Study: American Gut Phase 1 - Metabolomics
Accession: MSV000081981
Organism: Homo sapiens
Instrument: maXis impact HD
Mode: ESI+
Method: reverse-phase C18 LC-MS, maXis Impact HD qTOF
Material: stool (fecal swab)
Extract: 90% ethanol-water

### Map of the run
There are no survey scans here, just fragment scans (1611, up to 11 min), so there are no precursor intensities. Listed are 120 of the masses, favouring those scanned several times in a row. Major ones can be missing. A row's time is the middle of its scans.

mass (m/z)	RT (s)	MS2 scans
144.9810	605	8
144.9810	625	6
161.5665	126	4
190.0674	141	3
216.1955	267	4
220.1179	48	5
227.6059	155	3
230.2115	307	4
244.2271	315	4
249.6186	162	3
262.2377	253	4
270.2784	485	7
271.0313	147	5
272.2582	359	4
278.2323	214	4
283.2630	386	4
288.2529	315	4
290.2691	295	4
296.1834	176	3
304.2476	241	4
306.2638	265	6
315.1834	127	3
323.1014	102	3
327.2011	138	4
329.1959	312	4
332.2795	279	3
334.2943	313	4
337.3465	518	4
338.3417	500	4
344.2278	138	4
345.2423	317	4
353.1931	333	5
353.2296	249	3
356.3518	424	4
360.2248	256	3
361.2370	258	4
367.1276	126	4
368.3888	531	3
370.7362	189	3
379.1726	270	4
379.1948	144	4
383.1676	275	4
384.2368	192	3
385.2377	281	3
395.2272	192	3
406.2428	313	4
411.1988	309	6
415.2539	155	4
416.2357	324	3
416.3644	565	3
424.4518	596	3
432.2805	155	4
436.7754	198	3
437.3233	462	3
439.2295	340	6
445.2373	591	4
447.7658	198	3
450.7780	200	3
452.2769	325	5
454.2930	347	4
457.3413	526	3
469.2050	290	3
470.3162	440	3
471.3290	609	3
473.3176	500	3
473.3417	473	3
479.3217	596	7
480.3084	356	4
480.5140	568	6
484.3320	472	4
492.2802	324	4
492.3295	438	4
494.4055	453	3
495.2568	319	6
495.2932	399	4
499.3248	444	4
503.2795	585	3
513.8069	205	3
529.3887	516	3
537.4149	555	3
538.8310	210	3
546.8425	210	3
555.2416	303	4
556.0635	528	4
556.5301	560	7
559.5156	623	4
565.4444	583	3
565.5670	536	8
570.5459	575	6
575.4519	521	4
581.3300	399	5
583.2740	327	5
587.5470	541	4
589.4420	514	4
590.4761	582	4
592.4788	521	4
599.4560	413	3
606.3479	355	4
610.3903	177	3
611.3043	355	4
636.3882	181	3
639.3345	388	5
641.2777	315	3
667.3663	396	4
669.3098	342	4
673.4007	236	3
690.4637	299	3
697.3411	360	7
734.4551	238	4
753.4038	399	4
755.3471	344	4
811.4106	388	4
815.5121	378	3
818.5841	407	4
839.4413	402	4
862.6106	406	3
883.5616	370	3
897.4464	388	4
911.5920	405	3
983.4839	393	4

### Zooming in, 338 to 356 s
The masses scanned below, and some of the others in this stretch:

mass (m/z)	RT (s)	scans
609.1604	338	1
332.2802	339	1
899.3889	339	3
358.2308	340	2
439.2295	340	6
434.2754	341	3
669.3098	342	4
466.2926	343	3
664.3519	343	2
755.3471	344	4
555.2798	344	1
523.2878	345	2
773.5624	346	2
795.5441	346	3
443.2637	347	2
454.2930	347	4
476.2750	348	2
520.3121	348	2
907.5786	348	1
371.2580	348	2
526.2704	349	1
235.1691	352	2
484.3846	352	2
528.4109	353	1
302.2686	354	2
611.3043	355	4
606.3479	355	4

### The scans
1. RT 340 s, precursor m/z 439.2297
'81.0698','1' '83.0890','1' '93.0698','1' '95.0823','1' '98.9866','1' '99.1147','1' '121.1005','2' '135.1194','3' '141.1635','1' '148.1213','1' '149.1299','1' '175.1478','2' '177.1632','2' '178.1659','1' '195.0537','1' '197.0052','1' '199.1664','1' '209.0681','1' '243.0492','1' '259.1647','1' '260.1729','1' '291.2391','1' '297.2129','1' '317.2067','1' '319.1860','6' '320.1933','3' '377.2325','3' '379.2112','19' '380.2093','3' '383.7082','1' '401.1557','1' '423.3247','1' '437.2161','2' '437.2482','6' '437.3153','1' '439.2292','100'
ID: Ion C21H36NaO8+, likely [M+Na]+ of C21H36O8; structure open. (p = 0.95). Likely class: Carboxylic acids and derivatives.
Peaks:
m/z 93.0698 C7H9+
m/z 121.1005 C9H13+
m/z 141.1635 C10H21+
m/z 175.1478 C13H19+
m/z 177.1632 C13H21+
m/z 197.0052 C6H6NaO6+
m/z 317.2067 C18H30NaO3+ loss of C3H6O5
m/z 319.1860 C17H28NaO4+ loss of C4H8O4
m/z 379.2112 C21H31O6+
m/z 439.2292 precursor

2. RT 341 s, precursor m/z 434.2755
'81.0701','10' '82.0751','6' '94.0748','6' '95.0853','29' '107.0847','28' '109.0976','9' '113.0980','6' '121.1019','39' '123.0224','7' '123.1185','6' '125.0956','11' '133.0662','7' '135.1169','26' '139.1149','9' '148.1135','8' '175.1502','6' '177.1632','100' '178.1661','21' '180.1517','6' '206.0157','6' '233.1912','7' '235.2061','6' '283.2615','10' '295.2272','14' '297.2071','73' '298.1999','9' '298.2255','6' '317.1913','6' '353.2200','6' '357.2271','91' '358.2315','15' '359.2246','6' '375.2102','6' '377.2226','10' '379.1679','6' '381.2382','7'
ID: Appears at about the same time as scan 1, and together they fit one molecule, C21H36O8, as [M+Na]+ there and [M+NH4]+ here. The ion is then C21H40NO8+.
Peaks:
m/z 81.0701 C6H9+
m/z 95.0853 C7H11+
m/z 107.0847 C8H11+
m/z 121.1019 C9H13+
m/z 125.0956 C8H13O+
m/z 135.1169 C10H15+
m/z 177.1632 C13H21+
m/z 235.2061 C16H27O+ loss of C5H13NO7
m/z 283.2615 C18H35O2+ loss of C3H5NO6
m/z 295.2272 C18H31O3+ loss of C3H9NO5
m/z 297.2071 C17H29O4+ loss of C4H11NO4
m/z 298.1999 C16H28NO4+ loss of C5H12O4
m/z 357.2271 C19H33O6+ loss of C2H7NO2
Ranked candidates for C21H36O8 [M+NH4]+:
7% [7-acetyloxy-4,4-bis(3-acetyloxypropyl)heptyl] acetate, CC(=O)OCCCC(CCCOC(C)=O)(CCCOC(C)=O)CCCOC(C)=O
5% [(2S,3S,4R)-2,3,4-triacetyloxytridecyl] acetate, CCCCCCCCCC(OC(C)=O)C(OC(C)=O)C(COC(C)=O)OC(C)=O
88% other

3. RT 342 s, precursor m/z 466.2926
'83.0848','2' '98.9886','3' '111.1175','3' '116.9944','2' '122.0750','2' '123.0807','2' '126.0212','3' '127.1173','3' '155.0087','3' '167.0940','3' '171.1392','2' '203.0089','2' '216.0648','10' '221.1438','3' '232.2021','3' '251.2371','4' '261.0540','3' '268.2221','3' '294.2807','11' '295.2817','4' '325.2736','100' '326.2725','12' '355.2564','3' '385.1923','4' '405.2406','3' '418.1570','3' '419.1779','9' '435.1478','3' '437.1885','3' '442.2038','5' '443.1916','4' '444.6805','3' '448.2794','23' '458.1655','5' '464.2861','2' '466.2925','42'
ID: Level 3: LPE 17:1 | C22H44NO7P | [M+H]+.
Peaks:
m/z 325.2736 C20H37O3+ loss of C2H8NO4P
m/z 448.2794 C22H43NO6P+ loss of H2O

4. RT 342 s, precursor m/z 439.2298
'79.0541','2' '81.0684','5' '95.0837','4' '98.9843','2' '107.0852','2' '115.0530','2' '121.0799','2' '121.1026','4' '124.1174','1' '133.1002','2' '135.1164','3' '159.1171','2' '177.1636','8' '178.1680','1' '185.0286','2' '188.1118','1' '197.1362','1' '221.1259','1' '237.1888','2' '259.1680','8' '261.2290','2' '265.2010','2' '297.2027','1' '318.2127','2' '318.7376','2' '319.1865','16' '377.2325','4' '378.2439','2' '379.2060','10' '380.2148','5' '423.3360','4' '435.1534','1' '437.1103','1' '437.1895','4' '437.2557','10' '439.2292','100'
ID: Ion C21H36NaO8+, likely [M+Na]+ of C21H36O8; structure open. (p = 0.93). Likely class: Carboxylic acids and derivatives.
Peaks:
m/z 79.0541 C6H7+
m/z 107.0852 C8H11+
m/z 115.0530 C9H7+
m/z 133.1002 C10H13+
m/z 135.1164 C10H15+
m/z 159.1171 C12H15+
m/z 177.1636 C13H21+
m/z 185.0286 C4H9O8+
m/z 259.1680 C15H24NaO2+ loss of C6H12O6
m/z 265.2010 C13H29O5+ loss of C8H7NaO3
m/z 297.2027 C15H30NaO4+ loss of C6H6O4
m/z 319.1865 C17H28NaO4+ loss of C4H8O4
m/z 439.2292 precursor

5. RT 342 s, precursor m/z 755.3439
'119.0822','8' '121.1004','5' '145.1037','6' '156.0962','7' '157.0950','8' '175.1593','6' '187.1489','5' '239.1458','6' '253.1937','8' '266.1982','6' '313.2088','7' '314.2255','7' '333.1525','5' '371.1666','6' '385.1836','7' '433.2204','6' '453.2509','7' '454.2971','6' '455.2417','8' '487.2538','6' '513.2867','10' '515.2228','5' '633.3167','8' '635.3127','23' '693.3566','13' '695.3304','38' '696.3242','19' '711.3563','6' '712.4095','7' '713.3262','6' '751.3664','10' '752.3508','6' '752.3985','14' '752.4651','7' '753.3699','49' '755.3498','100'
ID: Tentative composition C35H56NaO16+. Another ion of the same compound would help confirm this.

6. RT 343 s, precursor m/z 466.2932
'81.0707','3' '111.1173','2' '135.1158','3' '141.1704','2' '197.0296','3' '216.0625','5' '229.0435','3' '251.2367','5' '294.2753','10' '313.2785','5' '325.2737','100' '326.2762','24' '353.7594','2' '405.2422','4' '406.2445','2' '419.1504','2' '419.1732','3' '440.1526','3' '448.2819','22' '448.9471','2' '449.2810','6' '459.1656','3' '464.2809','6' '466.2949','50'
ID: Lipid: LPE 17:1 (C22H44NO7P, [M+H]+). The chain is known only by its carbons and double bonds.
Peaks:
m/z 216.0625 C5H15NO6P+
m/z 251.2367 C17H31O+
m/z 325.2737 C20H37O3+ loss of C2H8NO4P
m/z 448.2819 C22H43NO6P+ loss of H2O
m/z 466.2949 precursor

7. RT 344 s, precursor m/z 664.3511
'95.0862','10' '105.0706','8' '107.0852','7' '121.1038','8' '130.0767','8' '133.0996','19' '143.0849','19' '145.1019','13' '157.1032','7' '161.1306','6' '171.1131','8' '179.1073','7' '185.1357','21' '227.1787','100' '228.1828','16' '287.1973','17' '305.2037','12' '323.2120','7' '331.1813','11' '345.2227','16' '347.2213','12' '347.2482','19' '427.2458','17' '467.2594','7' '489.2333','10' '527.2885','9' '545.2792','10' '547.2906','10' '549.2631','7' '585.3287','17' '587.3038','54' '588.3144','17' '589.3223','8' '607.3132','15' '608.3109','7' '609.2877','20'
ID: Tentative composition C31H54NO14+. Another ion of the same compound would help confirm this. (p = 0.70).
Peaks:
m/z 95.0862 C7H11+
m/z 105.0706 C8H9+
m/z 107.0852 C8H11+
m/z 143.0849 C11H11+
m/z 179.1073 C11H15O2+
m/z 227.1787 C17H23+
m/z 345.2227 C25H29O+
m/z 347.2213 C21H31O4+
m/z 489.2333 C23H37O11+ loss of C8H17NO3
m/z 545.2792 C23H45O14+ loss of C8H9N
m/z 547.2906 C30H43O9+
m/z 585.3287 C30H49O11+ loss of CH5NO3
m/z 587.3038 C29H47O12+ loss of C2H7NO2
m/z 588.3144 C29H48O12+•
m/z 589.3223 C29H49O12+ loss of C2H5NO2

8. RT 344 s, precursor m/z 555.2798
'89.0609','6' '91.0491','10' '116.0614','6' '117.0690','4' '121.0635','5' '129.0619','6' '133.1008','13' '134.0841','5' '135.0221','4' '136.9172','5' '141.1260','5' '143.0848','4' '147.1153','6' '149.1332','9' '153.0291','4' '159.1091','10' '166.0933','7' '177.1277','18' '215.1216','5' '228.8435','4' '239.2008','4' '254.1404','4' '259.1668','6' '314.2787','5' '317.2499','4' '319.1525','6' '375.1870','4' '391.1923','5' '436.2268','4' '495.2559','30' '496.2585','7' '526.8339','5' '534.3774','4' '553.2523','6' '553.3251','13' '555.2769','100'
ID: Neutral losses: C2H4O2 to 495.2559. Fragments with one fitting formula: 153.0291 C6H5N2O3+, 149.1332 C11H17+, 143.0848 C11H11+, 133.1008 C10H13+, 117.0690 C9H9+.

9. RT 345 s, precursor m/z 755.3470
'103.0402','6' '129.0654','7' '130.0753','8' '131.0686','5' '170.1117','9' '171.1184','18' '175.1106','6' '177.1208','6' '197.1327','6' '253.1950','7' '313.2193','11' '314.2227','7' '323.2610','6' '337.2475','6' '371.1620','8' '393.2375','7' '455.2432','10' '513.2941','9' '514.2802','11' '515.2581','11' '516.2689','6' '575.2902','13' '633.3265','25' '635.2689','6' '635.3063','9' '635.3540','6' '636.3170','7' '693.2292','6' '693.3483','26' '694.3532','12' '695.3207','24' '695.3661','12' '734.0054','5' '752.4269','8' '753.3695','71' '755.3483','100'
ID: Tentative composition C35H56NaO16+. Another ion of the same compound would help confirm this. (p = 0.72).
Peaks:
m/z 175.1106 C12H15O+
m/z 197.1327 C15H17+
m/z 253.1950 C19H25+
m/z 337.2475 C22H34NaO+
m/z 393.2375 C24H34NaO3+
m/z 515.2581 C27H40NaO8+
m/z 575.2902 C24H47O15+ loss of C11H9NaO
m/z 693.3483 C34H54NaO13+ loss of CH2O3
m/z 695.3207 C33H52NaO14+ loss of C2H4O2
m/z 755.3483 precursor

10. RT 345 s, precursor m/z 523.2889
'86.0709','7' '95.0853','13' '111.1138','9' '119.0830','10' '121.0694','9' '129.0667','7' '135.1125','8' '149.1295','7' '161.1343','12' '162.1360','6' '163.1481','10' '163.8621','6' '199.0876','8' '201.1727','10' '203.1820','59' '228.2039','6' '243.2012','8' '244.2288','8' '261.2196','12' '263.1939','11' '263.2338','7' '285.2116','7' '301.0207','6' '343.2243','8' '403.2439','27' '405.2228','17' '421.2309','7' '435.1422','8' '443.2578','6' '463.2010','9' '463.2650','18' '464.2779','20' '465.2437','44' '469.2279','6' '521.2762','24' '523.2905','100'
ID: Tentative composition C26H44NaO9+. This scan alone may not settle the call.

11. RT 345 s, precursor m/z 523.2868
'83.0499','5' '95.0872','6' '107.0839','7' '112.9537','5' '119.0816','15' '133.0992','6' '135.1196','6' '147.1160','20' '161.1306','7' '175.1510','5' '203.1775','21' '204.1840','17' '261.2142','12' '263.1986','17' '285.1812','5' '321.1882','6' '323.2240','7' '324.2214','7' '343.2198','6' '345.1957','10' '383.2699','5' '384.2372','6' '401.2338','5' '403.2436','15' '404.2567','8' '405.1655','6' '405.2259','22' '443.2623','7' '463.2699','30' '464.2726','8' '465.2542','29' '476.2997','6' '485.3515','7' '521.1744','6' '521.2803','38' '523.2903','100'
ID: Ion C26H44NaO9+, likely [M+Na]+ of C26H44O9; structure open.

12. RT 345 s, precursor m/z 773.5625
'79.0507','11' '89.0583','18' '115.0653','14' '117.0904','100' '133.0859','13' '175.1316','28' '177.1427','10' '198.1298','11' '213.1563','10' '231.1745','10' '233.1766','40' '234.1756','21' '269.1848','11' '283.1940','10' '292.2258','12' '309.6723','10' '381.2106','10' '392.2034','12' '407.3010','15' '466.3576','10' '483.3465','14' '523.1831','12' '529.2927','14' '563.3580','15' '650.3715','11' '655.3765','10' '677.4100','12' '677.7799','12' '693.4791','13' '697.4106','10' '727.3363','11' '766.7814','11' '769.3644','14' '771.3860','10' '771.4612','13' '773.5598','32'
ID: Tentative composition C39H81O14+. This scan alone may not settle the call.

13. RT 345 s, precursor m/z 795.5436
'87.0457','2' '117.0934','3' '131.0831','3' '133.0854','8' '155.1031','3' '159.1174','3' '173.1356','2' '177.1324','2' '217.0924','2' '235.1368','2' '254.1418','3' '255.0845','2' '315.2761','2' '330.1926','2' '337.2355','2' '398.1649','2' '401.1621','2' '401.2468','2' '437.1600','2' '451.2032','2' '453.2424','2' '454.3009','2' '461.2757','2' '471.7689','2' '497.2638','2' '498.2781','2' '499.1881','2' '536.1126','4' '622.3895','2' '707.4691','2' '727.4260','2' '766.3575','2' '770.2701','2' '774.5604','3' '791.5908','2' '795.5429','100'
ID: Tentative composition C39H80NaO14+. Another ion of the same compound would help confirm this.

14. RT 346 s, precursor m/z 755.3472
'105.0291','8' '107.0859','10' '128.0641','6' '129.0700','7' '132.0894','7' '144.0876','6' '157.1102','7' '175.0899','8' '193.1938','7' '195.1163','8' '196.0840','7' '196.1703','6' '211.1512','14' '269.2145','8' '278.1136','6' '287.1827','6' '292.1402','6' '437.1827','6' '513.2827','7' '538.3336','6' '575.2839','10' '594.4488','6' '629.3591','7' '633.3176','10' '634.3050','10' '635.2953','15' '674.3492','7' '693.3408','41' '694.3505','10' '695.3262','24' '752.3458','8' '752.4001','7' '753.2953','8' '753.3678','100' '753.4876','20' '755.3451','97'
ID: Tentative composition C35H56NaO16+. Another ion of the same compound would help confirm this.

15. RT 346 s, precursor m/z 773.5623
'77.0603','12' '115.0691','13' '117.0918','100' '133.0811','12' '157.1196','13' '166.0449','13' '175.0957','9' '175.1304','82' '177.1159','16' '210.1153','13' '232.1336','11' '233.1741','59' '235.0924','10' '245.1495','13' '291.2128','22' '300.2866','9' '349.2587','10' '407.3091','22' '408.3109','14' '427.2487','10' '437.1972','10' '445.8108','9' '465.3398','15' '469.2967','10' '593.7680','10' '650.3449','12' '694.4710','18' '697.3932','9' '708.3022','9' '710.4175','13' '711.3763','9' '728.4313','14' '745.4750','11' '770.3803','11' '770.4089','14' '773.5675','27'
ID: Tentative composition C39H81O14+. This scan alone may not settle the call. Some main peaks are unassigned, so the spectrum may be mixed.

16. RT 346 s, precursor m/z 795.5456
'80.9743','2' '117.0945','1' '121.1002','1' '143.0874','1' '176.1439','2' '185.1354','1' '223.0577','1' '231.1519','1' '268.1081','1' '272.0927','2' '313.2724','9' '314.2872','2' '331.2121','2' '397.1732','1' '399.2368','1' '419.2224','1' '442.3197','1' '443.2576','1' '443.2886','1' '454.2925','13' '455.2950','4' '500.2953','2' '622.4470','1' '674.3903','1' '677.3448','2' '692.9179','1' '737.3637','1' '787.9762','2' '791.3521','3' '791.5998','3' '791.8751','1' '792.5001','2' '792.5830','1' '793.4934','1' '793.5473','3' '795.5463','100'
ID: Tentative composition C39H80NaO14+. Another ion of the same compound would help confirm this.

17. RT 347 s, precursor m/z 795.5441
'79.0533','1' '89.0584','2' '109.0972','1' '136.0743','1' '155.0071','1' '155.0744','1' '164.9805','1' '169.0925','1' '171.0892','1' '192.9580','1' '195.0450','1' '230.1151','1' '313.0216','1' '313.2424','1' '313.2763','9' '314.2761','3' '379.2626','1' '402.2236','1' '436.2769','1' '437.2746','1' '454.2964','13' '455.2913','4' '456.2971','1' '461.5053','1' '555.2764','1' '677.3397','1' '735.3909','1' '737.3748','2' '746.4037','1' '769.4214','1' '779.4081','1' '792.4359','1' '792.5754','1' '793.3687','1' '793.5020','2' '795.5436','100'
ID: Tentative composition C39H80NaO14+. Another ion of the same compound would help confirm this.

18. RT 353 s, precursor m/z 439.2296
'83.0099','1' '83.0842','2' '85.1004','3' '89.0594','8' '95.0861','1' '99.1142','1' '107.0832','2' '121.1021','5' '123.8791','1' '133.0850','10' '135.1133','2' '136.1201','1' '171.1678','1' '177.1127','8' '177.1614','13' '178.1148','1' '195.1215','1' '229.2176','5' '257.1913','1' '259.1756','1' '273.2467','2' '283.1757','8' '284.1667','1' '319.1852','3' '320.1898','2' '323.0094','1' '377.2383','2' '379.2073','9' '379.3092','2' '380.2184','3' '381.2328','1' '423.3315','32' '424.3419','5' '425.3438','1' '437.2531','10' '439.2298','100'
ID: Ion C21H36NaO8+, likely [M+Na]+ of C21H36O8; structure open.

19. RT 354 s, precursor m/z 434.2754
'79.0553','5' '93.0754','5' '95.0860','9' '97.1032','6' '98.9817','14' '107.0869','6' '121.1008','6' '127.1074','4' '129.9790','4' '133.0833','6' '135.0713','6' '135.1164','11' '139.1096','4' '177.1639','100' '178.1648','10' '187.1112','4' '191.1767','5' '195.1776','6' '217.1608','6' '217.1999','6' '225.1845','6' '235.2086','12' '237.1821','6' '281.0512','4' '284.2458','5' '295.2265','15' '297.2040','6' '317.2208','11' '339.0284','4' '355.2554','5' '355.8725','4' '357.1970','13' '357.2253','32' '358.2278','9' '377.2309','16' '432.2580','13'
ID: This mass peaks at the same time as that of scan 1, and together they fit one molecule, C21H36O8, as [M+Na]+ there and [M+NH4]+ here. So this ion is probably C21H40NO8+.
Peaks:
m/z 95.0860 C7H11+
m/z 121.1008 C9H13+
m/z 135.1164 C10H15+
m/z 177.1639 C13H21+
m/z 225.1845 C14H25O2+
m/z 295.2265 C18H31O3+ loss of C3H9NO5
m/z 297.2040 C17H29O4+ loss of C4H11NO4
m/z 357.2253 C19H33O6+ loss of C2H7NO2

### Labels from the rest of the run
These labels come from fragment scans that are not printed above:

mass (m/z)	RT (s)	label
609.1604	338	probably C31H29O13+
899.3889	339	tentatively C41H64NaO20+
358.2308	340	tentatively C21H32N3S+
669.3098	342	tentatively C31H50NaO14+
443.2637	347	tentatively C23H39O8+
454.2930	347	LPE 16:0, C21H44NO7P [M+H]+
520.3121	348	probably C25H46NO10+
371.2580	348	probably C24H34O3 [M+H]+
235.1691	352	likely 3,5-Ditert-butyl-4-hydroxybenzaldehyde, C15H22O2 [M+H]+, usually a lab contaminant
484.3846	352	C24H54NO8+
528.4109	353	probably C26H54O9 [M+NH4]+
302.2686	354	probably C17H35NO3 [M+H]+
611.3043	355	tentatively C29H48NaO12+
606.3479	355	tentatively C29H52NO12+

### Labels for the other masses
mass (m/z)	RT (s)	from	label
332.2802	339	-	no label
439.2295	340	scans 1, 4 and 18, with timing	probably [M+Na]+ of the molecule that gives 434.2754 (C21H36O8)
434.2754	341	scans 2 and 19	probably C21H36O8 [M+NH4]+
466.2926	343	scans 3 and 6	LPE 17:1, C22H44NO7P [M+H]+
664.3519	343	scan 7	tentatively C31H54NO14+
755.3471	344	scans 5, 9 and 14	tentatively C35H56NaO16+
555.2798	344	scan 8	no label
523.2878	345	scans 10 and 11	probably C26H44O9 [M+Na]+
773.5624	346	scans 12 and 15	tentatively C39H81O14+
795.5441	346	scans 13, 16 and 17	tentatively C39H80NaO14+
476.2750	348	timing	probably [M+Na]+ of the molecule that gives 454.2930 (LPE 16:0)
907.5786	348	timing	probably [2M+H]+ of the molecule that gives 454.2930 (LPE 16:0)
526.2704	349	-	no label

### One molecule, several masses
- At 341 s, 2 masses probably come from one molecule, C21H36O8: 434.2754 [M+NH4]+ and 439.2295 [M+Na]+.
- At 347 s, 3 masses probably come from one molecule, LPE 16:0 (C21H44NO7P): 454.2930 [M+H]+, 476.2750 [M+Na]+ and 907.5786 [2M+H]+.